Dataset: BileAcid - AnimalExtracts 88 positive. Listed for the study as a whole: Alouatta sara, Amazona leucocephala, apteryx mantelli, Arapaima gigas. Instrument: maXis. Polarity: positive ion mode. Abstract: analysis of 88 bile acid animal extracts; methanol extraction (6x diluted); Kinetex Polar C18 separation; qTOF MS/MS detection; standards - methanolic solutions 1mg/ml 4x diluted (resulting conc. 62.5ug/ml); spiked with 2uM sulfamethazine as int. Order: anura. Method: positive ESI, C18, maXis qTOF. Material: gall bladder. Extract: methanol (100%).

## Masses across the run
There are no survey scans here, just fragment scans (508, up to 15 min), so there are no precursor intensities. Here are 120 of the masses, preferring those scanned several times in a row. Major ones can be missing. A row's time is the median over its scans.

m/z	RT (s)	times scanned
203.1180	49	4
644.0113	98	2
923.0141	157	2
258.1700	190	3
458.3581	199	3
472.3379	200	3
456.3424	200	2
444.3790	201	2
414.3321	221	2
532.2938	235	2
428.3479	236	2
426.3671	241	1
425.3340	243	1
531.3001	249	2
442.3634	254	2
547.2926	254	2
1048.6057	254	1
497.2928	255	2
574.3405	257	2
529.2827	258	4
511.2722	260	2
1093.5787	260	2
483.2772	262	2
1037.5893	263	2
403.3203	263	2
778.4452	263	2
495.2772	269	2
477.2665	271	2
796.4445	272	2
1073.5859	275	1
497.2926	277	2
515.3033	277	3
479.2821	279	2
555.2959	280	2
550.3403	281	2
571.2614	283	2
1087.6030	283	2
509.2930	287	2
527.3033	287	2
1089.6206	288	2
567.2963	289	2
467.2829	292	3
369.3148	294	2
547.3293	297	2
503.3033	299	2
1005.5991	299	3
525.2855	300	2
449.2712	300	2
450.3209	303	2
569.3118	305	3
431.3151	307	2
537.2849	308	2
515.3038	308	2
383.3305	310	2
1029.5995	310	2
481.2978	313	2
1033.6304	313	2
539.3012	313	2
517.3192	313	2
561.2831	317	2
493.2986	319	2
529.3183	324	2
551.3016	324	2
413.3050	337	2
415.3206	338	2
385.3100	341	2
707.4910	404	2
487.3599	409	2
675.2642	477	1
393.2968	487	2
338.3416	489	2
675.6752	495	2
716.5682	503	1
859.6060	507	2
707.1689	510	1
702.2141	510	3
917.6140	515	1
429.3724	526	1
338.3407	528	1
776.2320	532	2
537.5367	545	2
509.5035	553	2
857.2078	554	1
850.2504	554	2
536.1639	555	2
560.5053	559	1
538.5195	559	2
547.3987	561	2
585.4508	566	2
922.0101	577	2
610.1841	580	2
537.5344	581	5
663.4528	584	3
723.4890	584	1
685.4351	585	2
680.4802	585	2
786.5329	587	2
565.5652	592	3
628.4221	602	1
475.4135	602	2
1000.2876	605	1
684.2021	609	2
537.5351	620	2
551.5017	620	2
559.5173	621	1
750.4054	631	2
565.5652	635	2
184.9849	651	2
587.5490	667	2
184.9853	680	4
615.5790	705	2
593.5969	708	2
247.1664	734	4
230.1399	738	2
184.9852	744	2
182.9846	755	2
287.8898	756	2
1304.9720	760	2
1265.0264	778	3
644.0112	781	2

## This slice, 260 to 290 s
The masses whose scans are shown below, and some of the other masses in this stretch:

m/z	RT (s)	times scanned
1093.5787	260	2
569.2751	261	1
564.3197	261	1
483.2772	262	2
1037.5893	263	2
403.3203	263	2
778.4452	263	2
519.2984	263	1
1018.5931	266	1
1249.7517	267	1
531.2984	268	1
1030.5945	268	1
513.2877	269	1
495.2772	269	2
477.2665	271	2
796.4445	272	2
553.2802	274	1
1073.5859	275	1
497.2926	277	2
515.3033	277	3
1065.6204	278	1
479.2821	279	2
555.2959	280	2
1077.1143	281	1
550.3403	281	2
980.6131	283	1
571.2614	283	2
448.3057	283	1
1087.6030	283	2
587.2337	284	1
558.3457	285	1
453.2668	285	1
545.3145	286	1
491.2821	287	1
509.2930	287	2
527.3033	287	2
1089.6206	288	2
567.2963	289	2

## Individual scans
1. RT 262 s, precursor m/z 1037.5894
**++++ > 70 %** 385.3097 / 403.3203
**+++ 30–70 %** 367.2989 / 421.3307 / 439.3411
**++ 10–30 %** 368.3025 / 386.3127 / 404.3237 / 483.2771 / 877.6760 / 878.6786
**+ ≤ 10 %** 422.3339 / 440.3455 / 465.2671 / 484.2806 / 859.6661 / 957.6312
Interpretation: Composition C52H93O16S2+; not identified further. Likely class: Steroids and steroid derivatives.
Peak assignments: 367.2989: C26H39O+; 385.3097: C26H41O2+; 403.3203: C26H43O3+; 421.3307: C26H45O4+; 483.2771: C26H43O6S+; 957.6312: C52H93O13S+ (SO3 lost)

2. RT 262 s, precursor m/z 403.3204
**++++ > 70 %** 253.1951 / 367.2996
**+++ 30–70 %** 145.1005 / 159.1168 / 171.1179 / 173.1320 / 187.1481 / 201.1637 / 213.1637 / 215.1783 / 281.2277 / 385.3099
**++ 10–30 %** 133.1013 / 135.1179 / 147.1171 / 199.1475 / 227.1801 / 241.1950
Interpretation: Composition C26H43O3+; not identified further. Likely class: Steroids and steroid derivatives. A better scan would help confirm this.
Peak assignments: 133.1013: C10H13+; 145.1005: C11H13+; 147.1171: C11H15+; 159.1168: C12H15+; 173.1320: C13H17+; 187.1481: C14H19+; 199.1475: C15H19+; 201.1637: C15H21+; 213.1637: C16H21+; 215.1783: C16H23+; 241.1950: C18H25+; 367.2996: C26H39O+ (2 H2O lost); 385.3099: C26H41O2+ (H2O lost)

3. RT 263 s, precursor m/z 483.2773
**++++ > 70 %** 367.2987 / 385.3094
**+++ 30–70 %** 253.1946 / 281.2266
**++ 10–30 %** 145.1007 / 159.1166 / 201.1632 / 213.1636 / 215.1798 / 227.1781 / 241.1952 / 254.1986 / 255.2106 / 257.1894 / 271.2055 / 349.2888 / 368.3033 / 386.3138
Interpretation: Composition C26H43O6S+; not identified further. Likely class: Steroids and steroid derivatives.
Peak assignments: 145.1007: C11H13+; 159.1166: C12H15+; 201.1632: C15H21+; 213.1636: C16H21+; 215.1798: C16H23+; 227.1781: C17H23+; 241.1952: C18H25+; 253.1946: C19H25+; 255.2106: C19H27+; 257.1894: C18H25O+; 271.2055: C19H27O+; 281.2266: C21H29+; 385.3094: C26H41O2+ (H2O4S lost)

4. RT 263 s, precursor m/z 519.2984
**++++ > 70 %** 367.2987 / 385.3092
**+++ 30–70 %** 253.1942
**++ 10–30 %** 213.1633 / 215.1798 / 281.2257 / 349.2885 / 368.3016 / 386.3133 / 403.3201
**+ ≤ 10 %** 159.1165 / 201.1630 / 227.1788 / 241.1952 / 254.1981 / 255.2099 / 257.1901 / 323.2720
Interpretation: Composition C26H47O8S+; not identified further. Much of the strong signal is not assigned to this ion.

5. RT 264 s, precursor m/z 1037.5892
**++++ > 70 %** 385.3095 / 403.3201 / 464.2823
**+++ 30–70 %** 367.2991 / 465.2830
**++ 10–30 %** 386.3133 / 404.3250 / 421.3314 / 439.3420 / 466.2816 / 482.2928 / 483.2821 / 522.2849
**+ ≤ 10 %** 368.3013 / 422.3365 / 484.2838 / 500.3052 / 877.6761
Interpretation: Composition C52H93O16S2+; not identified further. Likely class: Steroids and steroid derivatives. Another ion of the same compound would help confirm this.
Peak assignments: 367.2991: C26H39O+; 385.3095: C26H41O2+; 403.3201: C26H43O3+; 421.3314: C26H45O4+

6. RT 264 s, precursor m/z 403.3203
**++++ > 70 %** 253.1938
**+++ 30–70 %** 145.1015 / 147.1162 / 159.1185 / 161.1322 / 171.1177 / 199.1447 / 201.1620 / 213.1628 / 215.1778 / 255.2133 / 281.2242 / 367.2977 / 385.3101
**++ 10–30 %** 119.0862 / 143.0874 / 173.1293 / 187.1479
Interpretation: Composition C26H43O3+; not identified further.

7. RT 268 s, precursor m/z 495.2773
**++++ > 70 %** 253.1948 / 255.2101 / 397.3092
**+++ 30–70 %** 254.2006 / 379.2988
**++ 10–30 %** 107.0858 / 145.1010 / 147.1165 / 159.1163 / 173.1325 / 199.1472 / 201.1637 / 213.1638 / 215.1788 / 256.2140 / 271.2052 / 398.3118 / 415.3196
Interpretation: Composition C27H43O6S+; not identified further. Likely class: Steroids and steroid derivatives.
Peak assignments: 107.0858: C8H11+; 145.1010: C11H13+; 147.1165: C11H15+; 159.1163: C12H15+; 173.1325: C13H17+; 199.1472: C15H19+; 201.1637: C15H21+; 213.1638: C16H21+; 215.1788: C16H23+; 253.1948: C19H25+; 255.2101: C19H27+; 271.2052: C19H27O+; 397.3092: C27H41O2+ (H2O4S lost); 415.3196: C27H43O3+ (SO3 lost)

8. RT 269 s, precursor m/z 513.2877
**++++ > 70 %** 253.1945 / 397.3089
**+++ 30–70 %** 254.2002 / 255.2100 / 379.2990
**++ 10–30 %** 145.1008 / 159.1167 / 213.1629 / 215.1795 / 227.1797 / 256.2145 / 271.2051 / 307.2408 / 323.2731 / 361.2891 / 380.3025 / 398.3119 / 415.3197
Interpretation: Tentative composition C27H45O7S+. Likely class: Steroids and steroid derivatives.
Peak assignments: 145.1008: C11H13+; 159.1167: C12H15+; 213.1629: C16H21+; 215.1795: C16H23+; 227.1797: C17H23+; 253.1945: C19H25+; 255.2100: C19H27+; 271.2051: C19H27O+; 323.2731: C24H35+; 415.3197: C27H43O3+ (H2O4S lost)

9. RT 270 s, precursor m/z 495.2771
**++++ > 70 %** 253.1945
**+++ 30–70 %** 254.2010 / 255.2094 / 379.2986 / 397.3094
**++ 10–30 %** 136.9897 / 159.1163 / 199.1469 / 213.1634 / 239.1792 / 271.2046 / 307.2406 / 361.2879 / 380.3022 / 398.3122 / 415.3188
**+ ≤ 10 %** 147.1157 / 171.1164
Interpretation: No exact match. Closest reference: a known compound, CC(CCC(CCO)OS(=O)(=O)O)C1CCC2C3C(O)CC4CC(O)CCC4(C)C3CC(O)C12C ([M+H-2H2O]+ 483.2775), shifted by +12.0000 (+C). Ion formula C27H43O6S+. The link is tentative.
Peak assignments: 147.1157: C11H15+; 159.1163: C12H15+; 171.1164: C13H15+; 199.1469: C15H19+; 213.1634: C16H21+; 239.1792: C18H23+; 253.1945: C19H25+; 255.2094: C19H27+; 271.2046: C19H27O+; 397.3094: C27H41O2+ (H2O4S lost); 415.3188: C27H43O3+ (SO3 lost)

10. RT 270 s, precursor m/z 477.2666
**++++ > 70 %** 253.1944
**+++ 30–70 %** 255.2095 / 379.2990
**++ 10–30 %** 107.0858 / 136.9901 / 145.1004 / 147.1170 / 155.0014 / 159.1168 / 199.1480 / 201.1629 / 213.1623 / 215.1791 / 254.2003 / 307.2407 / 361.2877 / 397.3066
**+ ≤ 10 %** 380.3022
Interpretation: Composition C27H41O5S+; not identified further. Another ion of the same compound would help confirm this.
Peak assignments: 107.0858: C8H11+; 136.9901: C3H5O4S+; 145.1004: C11H13+; 147.1170: C11H15+; 155.0014: C3H7O5S+; 159.1168: C12H15+; 199.1480: C15H19+; 201.1629: C15H21+; 215.1791: C16H23+; 253.1944: C19H25+; 255.2095: C19H27+; 307.2407: C23H31+; 379.2990: C27H39O+ (H2O4S lost)

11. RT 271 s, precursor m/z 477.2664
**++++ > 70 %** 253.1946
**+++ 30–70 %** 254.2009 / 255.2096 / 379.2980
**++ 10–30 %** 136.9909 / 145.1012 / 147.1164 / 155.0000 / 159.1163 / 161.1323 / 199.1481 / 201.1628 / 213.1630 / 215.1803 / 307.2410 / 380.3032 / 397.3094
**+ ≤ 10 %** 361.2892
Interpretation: Tentative composition C27H41O5S+. Another ion of the same compound would help confirm this.
Peak assignments: 136.9909: C3H5O4S+; 145.1012: C11H13+; 147.1164: C11H15+; 155.0000: C3H7O5S+; 159.1163: C12H15+; 161.1323: C12H17+; 199.1481: C15H19+; 201.1628: C15H21+; 213.1630: C16H21+; 253.1946: C19H25+; 255.2096: C19H27+; 307.2410: C23H31+; 379.2980: C27H39O+ (H2O4S lost); 397.3094: C27H41O2+ (SO3 lost)

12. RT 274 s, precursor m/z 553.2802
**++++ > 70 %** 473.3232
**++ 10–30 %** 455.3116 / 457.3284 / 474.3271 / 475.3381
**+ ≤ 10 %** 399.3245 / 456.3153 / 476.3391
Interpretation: C27H46NaO8S+; most likely C27H46O8S as [M+Na]+. No structure assigned. Likely class: Steroids and steroid derivatives.
Peak assignments: 455.3116: C27H44NaO4+ (H2O4S lost); 457.3284: C27H46NaO4+ (O4S lost); 473.3232: C27H46NaO5+ (SO3 lost)

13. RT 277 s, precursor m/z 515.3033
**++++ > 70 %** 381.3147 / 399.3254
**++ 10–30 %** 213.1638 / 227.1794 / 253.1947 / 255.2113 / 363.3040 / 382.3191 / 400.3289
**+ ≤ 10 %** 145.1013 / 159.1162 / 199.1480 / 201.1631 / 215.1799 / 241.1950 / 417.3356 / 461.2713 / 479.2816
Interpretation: Composition C27H47O7S+; not identified further.

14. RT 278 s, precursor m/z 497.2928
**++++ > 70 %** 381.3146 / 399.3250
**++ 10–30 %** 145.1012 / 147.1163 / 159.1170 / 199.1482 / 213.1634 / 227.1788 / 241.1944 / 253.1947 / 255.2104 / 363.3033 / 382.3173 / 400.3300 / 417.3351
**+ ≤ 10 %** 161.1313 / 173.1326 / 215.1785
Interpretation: Composition C27H45O6S+; not identified further. Likely class: Steroids and steroid derivatives.
Peak assignments: 145.1012: C11H13+; 147.1163: C11H15+; 159.1170: C12H15+; 161.1313: C12H17+; 173.1326: C13H17+; 199.1482: C15H19+; 213.1634: C16H21+; 215.1785: C16H23+; 227.1788: C17H23+; 241.1944: C18H25+; 253.1947: C19H25+; 255.2104: C19H27+; 399.3250: C27H43O2+ (H2O4S lost); 417.3351: C27H45O3+ (SO3 lost)

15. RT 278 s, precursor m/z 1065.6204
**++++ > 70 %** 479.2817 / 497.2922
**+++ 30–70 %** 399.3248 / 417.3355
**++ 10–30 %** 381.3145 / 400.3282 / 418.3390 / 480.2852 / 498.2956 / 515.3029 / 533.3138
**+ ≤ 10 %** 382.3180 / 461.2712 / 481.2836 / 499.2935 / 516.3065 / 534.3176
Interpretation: Composition C54H97O16S2+; not identified further. Likely class: Steroids and steroid derivatives.
Peak assignments: 381.3145: C27H41O+; 399.3248: C27H43O2+; 417.3355: C27H45O3+; 461.2712: C27H41O4S+; 479.2817: C27H43O5S+; 497.2922: C27H45O6S+; 499.2935: C23H47O9S+; 515.3029: C27H47O7S+

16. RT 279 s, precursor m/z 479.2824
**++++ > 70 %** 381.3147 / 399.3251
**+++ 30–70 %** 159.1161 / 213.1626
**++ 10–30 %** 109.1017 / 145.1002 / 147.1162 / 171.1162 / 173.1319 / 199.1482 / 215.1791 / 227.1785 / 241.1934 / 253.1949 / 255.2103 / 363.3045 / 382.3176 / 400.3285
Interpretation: Composition C27H43O5S+; not identified further. Likely class: Steroids and steroid derivatives.
Peak assignments: 109.1017: C8H13+; 145.1002: C11H13+; 147.1162: C11H15+; 159.1161: C12H15+; 171.1162: C13H15+; 173.1319: C13H17+; 199.1482: C15H19+; 213.1626: C16H21+; 215.1791: C16H23+; 227.1785: C17H23+; 253.1949: C19H25+; 255.2103: C19H27+; 381.3147: C27H41O+ (H2O4S lost); 399.3251: C27H43O2+ (SO3 lost)

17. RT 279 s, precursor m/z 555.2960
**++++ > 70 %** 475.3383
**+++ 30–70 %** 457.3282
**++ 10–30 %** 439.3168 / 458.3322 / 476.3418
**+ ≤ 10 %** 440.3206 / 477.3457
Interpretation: Composition C27H48NaO8S+; not identified further. Likely class: Steroids and steroid derivatives.
Peak assignments: 457.3282: C27H46NaO4+ (H2O4S lost); 475.3383: C27H48NaO5+ (SO3 lost)

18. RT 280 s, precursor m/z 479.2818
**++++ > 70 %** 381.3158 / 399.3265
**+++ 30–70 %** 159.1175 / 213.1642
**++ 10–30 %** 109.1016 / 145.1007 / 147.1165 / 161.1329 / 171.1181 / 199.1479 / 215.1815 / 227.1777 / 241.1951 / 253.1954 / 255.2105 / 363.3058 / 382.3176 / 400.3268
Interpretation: C27H43O5S+; most likely C27H46O7S as [M+H-2H2O]+. No structure assigned. Likely class: Steroids and steroid derivatives.
Peak assignments: 109.1016: C8H13+; 145.1007: C11H13+; 147.1165: C11H15+; 159.1175: C12H15+; 161.1329: C12H17+; 199.1479: C15H19+; 213.1642: C16H21+; 215.1815: C13H27S+; 241.1951: C18H25+; 253.1954: C19H25+; 255.2105: C19H27+; 381.3158: C27H41O+ (H2O4S lost); 399.3265: C27H43O2+ (SO3 lost)

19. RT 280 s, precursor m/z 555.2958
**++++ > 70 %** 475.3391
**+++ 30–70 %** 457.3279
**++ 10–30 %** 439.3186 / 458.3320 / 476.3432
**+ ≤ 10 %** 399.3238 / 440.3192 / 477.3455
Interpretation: Composition C27H48NaO8S+; not identified further. Likely class: Steroids and steroid derivatives.
Peak assignments: 399.3238: C25H44NaO2+; 457.3279: C27H46NaO4+ (H2O4S lost); 475.3391: C27H48NaO5+ (SO3 lost)

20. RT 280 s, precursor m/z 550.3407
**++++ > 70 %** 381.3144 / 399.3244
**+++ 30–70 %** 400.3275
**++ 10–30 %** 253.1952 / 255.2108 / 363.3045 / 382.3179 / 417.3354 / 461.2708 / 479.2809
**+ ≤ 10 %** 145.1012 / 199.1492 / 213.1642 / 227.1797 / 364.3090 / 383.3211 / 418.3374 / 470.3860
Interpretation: Composition C27H52NO8S+; not identified further. Another ion of the same compound would help confirm this.

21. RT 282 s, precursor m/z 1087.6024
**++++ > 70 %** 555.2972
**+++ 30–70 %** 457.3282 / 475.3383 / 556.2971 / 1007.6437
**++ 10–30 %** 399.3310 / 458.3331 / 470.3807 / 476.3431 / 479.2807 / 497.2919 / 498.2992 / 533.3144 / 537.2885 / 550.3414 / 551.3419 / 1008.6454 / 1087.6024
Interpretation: Tentative composition C54H96NaO16S2+. Another ion of the same compound would help confirm this.

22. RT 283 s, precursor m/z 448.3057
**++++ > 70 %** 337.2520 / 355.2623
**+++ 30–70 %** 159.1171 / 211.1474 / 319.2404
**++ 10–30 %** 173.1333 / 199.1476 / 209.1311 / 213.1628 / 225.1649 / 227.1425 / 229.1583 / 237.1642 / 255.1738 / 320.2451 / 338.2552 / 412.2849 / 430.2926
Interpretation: Composition C26H42NO5+; not identified further. Likely class: Steroids and steroid derivatives.
Peak assignments: 159.1171: C12H15+; 199.1476: C15H19+; 211.1474: C16H19+; 213.1628: C16H21+; 227.1425: C16H19O+; 229.1583: C16H21O+; 237.1642: C18H21+; 255.1738: C18H23O+; 319.2404: C24H31+; 337.2520: C24H33O+; 355.2623: C24H35O2+ (C2H7NO3 lost); 412.2849: C26H38NO3+ (2 H2O lost)

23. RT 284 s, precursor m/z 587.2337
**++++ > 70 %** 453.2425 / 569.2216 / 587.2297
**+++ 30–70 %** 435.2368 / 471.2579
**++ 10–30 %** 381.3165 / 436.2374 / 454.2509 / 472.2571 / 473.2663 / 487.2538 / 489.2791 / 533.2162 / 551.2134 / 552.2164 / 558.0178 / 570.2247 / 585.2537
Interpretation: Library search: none. Formula: undetermined. Losses from the precursor: H2O to 569.2216, 2 H2O to 551.2134.

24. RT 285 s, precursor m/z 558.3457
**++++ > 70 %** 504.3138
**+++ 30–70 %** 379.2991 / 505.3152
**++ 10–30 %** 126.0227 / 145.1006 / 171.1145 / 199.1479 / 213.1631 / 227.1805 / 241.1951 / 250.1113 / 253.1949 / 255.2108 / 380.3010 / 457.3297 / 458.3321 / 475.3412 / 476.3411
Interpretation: Composition C29H52NO7S+; not identified further. Likely class: Steroids and steroid derivatives.
Peak assignments: 126.0227: C2H8NO3S+; 145.1006: C11H13+; 199.1479: C15H19+; 213.1631: C16H21+; 241.1951: C18H25+; 250.1113: C10H20NO4S+; 253.1949: C19H25+; 255.2108: C19H27+; 379.2991: C27H39O+; 457.3297: C29H45O4+; 475.3412: C29H47O5+; 476.3411: C25H50NO5S+ (C4H2O2 lost); 504.3138: C29H46NO4S+ (3 H2O lost)

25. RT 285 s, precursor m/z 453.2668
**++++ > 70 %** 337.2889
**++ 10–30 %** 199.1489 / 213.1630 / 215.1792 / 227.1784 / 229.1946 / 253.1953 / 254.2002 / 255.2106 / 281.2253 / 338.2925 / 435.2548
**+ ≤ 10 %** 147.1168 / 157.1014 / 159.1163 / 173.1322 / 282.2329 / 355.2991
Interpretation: C25H41O5S+; most likely C25H44O7S as [M+H-2H2O]+. No structure assigned. Much of the strong signal is not assigned to this ion.

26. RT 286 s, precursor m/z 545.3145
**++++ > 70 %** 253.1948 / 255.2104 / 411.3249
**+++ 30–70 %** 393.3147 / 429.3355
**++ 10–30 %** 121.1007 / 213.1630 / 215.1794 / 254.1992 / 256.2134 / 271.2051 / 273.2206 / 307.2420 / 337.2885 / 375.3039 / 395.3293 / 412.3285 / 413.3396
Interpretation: C28H49O8S+; most likely C28H48O8S as [M+H]+. No structure assigned.

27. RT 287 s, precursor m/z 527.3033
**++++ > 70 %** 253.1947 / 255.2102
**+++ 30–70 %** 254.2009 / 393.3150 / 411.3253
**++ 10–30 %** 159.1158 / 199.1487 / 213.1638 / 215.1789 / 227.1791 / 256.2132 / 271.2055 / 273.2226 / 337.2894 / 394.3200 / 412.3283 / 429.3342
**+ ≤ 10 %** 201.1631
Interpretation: Comes out with scan 26, and together they fit one molecule, C28H48O8S, as [M+H]+ there and [M+H-H2O]+ here. So this ion is probably C28H47O7S+.
Peak assignments: 159.1158: C12H15+; 199.1487: C15H19+; 201.1631: C15H21+; 213.1638: C16H21+; 215.1789: C16H23+; 227.1791: C17H23+; 253.1947: C19H25+; 255.2102: C19H27+; 271.2055: C19H27O+; 337.2894: C25H37+; 429.3342: C28H45O3+ (H2O4S lost)

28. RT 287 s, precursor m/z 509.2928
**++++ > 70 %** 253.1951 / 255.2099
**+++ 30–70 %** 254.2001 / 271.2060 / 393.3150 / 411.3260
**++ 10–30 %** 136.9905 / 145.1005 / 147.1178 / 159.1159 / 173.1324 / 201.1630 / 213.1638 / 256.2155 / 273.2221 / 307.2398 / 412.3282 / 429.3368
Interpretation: Appears at about the same time as scan 26, and the two masses fit one molecule, C28H48O8S, as [M+H]+ there and [M+H-2H2O]+ here. That would make the ion C28H45O6S+.
Peak assignments: 145.1005: C11H13+; 159.1159: C12H15+; 173.1324: C13H17+; 201.1630: C15H21+; 213.1638: C16H21+; 253.1951: C19H25+; 255.2099: C19H27+; 271.2060: C19H27O+; 411.3260: C28H43O2+ (H2O4S lost); 429.3368: C28H45O3+ (SO3 lost)

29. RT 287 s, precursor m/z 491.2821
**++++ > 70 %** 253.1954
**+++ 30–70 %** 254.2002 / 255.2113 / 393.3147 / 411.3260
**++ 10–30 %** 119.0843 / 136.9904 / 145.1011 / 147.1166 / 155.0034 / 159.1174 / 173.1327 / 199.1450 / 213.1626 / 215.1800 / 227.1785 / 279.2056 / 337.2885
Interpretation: Composition C28H43O5S+; not identified further. Another ion of the same compound would help confirm this.
Peak assignments: 136.9904: C3H5O4S+; 145.1011: C11H13+; 147.1166: C11H15+; 159.1174: C12H15+; 173.1327: C13H17+; 213.1626: C16H21+; 215.1800: C16H23+; 227.1785: C17H23+; 253.1954: C19H25+; 255.2113: C19H27+; 337.2885: C25H37+; 393.3147: C28H41O+ (H2O4S lost); 411.3260: C28H43O2+ (SO3 lost)

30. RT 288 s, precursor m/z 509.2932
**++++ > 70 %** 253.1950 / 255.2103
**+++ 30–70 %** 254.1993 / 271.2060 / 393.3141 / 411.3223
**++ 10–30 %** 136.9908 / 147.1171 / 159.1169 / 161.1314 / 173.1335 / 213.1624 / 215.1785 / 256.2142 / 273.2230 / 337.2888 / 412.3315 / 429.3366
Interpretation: Comes out with scan 26, and together they fit one molecule, C28H48O8S, as [M+H]+ there and [M+H-2H2O]+ here. The ion is then C28H45O6S+.
Peak assignments: 136.9908: C3H5O4S+; 147.1171: C11H15+; 159.1169: C12H15+; 161.1314: C12H17+; 215.1785: C16H23+; 253.1950: C19H25+; 255.2103: C19H27+; 271.2060: C19H27O+; 337.2888: C25H37+; 412.3315: C28H44O2+•; 429.3366: C28H45O3+ (SO3 lost)

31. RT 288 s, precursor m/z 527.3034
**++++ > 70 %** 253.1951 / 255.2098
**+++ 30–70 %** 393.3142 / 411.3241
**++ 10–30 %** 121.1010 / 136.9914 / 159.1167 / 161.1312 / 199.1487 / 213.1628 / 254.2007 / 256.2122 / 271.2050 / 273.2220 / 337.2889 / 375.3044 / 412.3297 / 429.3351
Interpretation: Appears at about the same time as scan 26, and the two masses fit one molecule, C28H48O8S, as [M+H]+ there and [M+H-H2O]+ here. That would make the ion C28H47O7S+.
Peak assignments: 121.1010: C9H13+; 159.1167: C12H15+; 199.1487: C15H19+; 213.1628: C16H21+; 253.1951: C19H25+; 255.2098: C19H27+; 271.2050: C19H27O+; 337.2889: C25H37+; 429.3351: C28H45O3+ (H2O4S lost)

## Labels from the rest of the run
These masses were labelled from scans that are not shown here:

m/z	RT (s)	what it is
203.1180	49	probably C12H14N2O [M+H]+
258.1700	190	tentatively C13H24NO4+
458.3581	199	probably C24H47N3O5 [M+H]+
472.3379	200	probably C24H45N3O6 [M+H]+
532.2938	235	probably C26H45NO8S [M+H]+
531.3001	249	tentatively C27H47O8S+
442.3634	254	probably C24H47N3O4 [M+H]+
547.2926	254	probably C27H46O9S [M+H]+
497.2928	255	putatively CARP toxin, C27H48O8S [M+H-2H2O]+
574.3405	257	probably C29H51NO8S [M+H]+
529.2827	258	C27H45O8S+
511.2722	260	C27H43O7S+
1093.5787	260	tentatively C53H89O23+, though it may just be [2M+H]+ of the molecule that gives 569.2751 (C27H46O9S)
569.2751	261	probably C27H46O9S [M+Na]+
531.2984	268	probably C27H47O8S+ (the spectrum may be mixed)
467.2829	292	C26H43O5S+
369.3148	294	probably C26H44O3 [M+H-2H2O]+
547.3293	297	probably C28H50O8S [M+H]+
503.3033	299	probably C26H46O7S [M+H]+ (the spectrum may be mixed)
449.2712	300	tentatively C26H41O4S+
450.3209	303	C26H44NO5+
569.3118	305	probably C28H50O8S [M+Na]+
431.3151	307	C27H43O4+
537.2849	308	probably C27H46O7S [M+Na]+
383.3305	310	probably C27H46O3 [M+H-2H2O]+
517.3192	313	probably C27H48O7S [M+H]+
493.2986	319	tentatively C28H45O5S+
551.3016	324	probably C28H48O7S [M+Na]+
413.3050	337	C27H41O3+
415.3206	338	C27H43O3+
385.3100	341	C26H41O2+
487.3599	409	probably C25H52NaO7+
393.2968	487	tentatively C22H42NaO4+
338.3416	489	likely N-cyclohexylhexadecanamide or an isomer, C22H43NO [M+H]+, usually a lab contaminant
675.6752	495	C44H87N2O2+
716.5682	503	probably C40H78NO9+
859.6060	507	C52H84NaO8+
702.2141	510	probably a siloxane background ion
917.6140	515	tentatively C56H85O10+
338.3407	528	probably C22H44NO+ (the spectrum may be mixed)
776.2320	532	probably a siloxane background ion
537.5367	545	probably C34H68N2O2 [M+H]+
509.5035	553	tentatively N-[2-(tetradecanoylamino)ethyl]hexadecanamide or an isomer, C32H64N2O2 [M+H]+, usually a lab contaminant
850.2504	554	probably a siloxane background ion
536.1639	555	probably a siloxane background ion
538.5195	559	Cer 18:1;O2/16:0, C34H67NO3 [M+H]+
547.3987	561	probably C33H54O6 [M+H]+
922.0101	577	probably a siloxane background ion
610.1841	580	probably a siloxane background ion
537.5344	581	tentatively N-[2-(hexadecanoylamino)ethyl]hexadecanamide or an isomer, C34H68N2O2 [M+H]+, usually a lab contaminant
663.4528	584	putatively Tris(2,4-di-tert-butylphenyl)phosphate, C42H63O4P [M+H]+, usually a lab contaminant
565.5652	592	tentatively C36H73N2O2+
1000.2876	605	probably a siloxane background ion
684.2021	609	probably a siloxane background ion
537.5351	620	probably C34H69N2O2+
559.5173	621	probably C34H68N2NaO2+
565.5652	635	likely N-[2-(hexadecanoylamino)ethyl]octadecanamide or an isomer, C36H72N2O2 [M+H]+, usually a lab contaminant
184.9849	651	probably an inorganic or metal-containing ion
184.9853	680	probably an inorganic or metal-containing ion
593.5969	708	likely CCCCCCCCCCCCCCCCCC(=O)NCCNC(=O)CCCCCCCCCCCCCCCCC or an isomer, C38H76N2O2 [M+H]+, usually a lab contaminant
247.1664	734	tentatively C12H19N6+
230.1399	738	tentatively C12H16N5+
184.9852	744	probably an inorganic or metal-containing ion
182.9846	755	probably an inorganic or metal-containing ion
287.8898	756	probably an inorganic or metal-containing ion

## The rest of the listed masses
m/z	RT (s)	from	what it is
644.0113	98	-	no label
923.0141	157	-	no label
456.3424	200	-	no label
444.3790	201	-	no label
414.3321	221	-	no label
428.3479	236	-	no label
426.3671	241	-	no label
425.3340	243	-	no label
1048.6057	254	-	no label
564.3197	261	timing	probably [M+NH4]+ of the molecule that gives 569.2751 (C27H46O9S)
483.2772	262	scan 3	C26H43O6S+
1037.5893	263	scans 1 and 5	C52H93O16S2+
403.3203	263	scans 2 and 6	probably C26H43O3+
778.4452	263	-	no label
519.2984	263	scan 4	probably C26H47O8S+ (the spectrum may be mixed)
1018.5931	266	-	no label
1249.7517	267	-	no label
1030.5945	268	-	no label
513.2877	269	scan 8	tentatively C27H45O7S+
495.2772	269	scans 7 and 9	C27H43O6S+
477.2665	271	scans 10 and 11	probably C27H41O5S+
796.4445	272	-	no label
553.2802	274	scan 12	probably C27H46O8S [M+Na]+
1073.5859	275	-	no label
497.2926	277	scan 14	C27H45O6S+
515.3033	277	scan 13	probably C27H47O7S+
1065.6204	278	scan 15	C54H97O16S2+
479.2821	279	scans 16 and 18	probably C27H46O7S [M+H-2H2O]+
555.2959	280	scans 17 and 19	C27H48NaO8S+
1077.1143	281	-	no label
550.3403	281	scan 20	probably C27H52NO8S+
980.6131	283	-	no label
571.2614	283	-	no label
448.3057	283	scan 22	C26H42NO5+
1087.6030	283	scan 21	tentatively C54H96NaO16S2+
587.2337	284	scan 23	no label
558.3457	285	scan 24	C29H52NO7S+
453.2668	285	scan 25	probably C25H44O7S [M+H-2H2O]+ (the spectrum may be mixed)
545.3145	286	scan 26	probably C28H48O8S [M+H]+
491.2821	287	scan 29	probably C28H43O5S+
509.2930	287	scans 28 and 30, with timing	probably [M+H-2H2O]+ of the molecule that gives 545.3145 (C28H48O8S)
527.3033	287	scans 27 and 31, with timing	probably [M+H-H2O]+ of the molecule that gives 545.3145 (C28H48O8S)
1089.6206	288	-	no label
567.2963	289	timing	probably [M+Na]+ of the molecule that gives 545.3145 (C28H48O8S)
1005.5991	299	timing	probably [2M+H]+ of the molecule that gives 503.3033 (C26H46O7S)
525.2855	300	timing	probably [M+Na]+ of the molecule that gives 503.3033 (C26H46O7S)
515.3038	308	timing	probably [M+H]+ of the molecule that gives 537.2849 (C27H46O7S)
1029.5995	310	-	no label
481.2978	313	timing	probably [M+H-2H2O]+ of the molecule that gives 517.3192 (C27H48O7S)
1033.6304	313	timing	probably [2M+H]+ of the molecule that gives 517.3192 (C27H48O7S)
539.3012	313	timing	probably [M+Na]+ of the molecule that gives 517.3192 (C27H48O7S)
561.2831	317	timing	probably [M+2Na-H]+ of the molecule that gives 517.3192 (C27H48O7S)
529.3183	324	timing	probably [M+H]+ of the molecule that gives 551.3016 (C28H48O7S)
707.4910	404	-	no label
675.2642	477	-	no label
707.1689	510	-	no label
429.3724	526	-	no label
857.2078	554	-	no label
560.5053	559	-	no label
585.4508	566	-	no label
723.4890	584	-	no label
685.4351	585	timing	probably [M+Na]+ of the molecule that gives 663.4528 (putatively Tris(2,4-di-tert-butylphenyl)phosphate), usually a lab contaminant
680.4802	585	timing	probably [M+NH4]+ of the molecule that gives 663.4528 (putatively Tris(2,4-di-tert-butylphenyl)phosphate), usually a lab contaminant
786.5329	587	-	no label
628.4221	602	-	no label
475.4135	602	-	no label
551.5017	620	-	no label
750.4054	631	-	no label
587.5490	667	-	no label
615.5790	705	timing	probably [M+Na]+ of the molecule that gives 593.5969 (C38H76N2O2), usually a lab contaminant
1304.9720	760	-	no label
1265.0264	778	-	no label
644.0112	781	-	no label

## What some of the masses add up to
- At 261 s, 2 masses probably come from one molecule, C27H46O9S: 569.2751 [M+Na]+ and 564.3197 [M+NH4]+.
- At 286 s, 4 masses probably come from one molecule, C28H48O8S: 545.3145 [M+H]+, 567.2963 [M+Na]+, 527.3033 [M+H-H2O]+ and 509.2930 [M+H-2H2O]+.
- At 299 s, 3 masses probably come from one molecule, C26H46O7S: 503.3033 [M+H]+, 525.2855 [M+Na]+ and 1005.5991 [2M+H]+.
- At 308 s, 2 masses probably come from one molecule, C27H46O7S: 537.2849 [M+Na]+ and 515.3038 [M+H]+.
- At 313 s, 5 masses probably come from one molecule, C27H48O7S: 517.3192 [M+H]+, 539.3012 [M+Na]+, 481.2978 [M+H-2H2O]+, 561.2831 [M+2Na-H]+ and 1033.6304 [2M+H]+.
- At 324 s, 2 masses probably come from one molecule, C28H48O7S: 551.3016 [M+Na]+ and 529.3183 [M+H]+.
- At 584 s, 3 masses probably come from one molecule, putatively Tris(2,4-di-tert-butylphenyl)phosphate (C42H63O4P), usually a lab contaminant: 663.4528 [M+H]+, 685.4351 [M+Na]+ and 680.4802 [M+NH4]+.
- At 708 s, 2 masses probably come from one molecule, likely CCCCCCCCCCCCCCCCCC(=O)NCCNC(=O)CCCCCCCCCCCCCCCCC or an isomer (C38H76N2O2), usually a lab contaminant: 593.5969 [M+H]+ and 615.5790 [M+Na]+.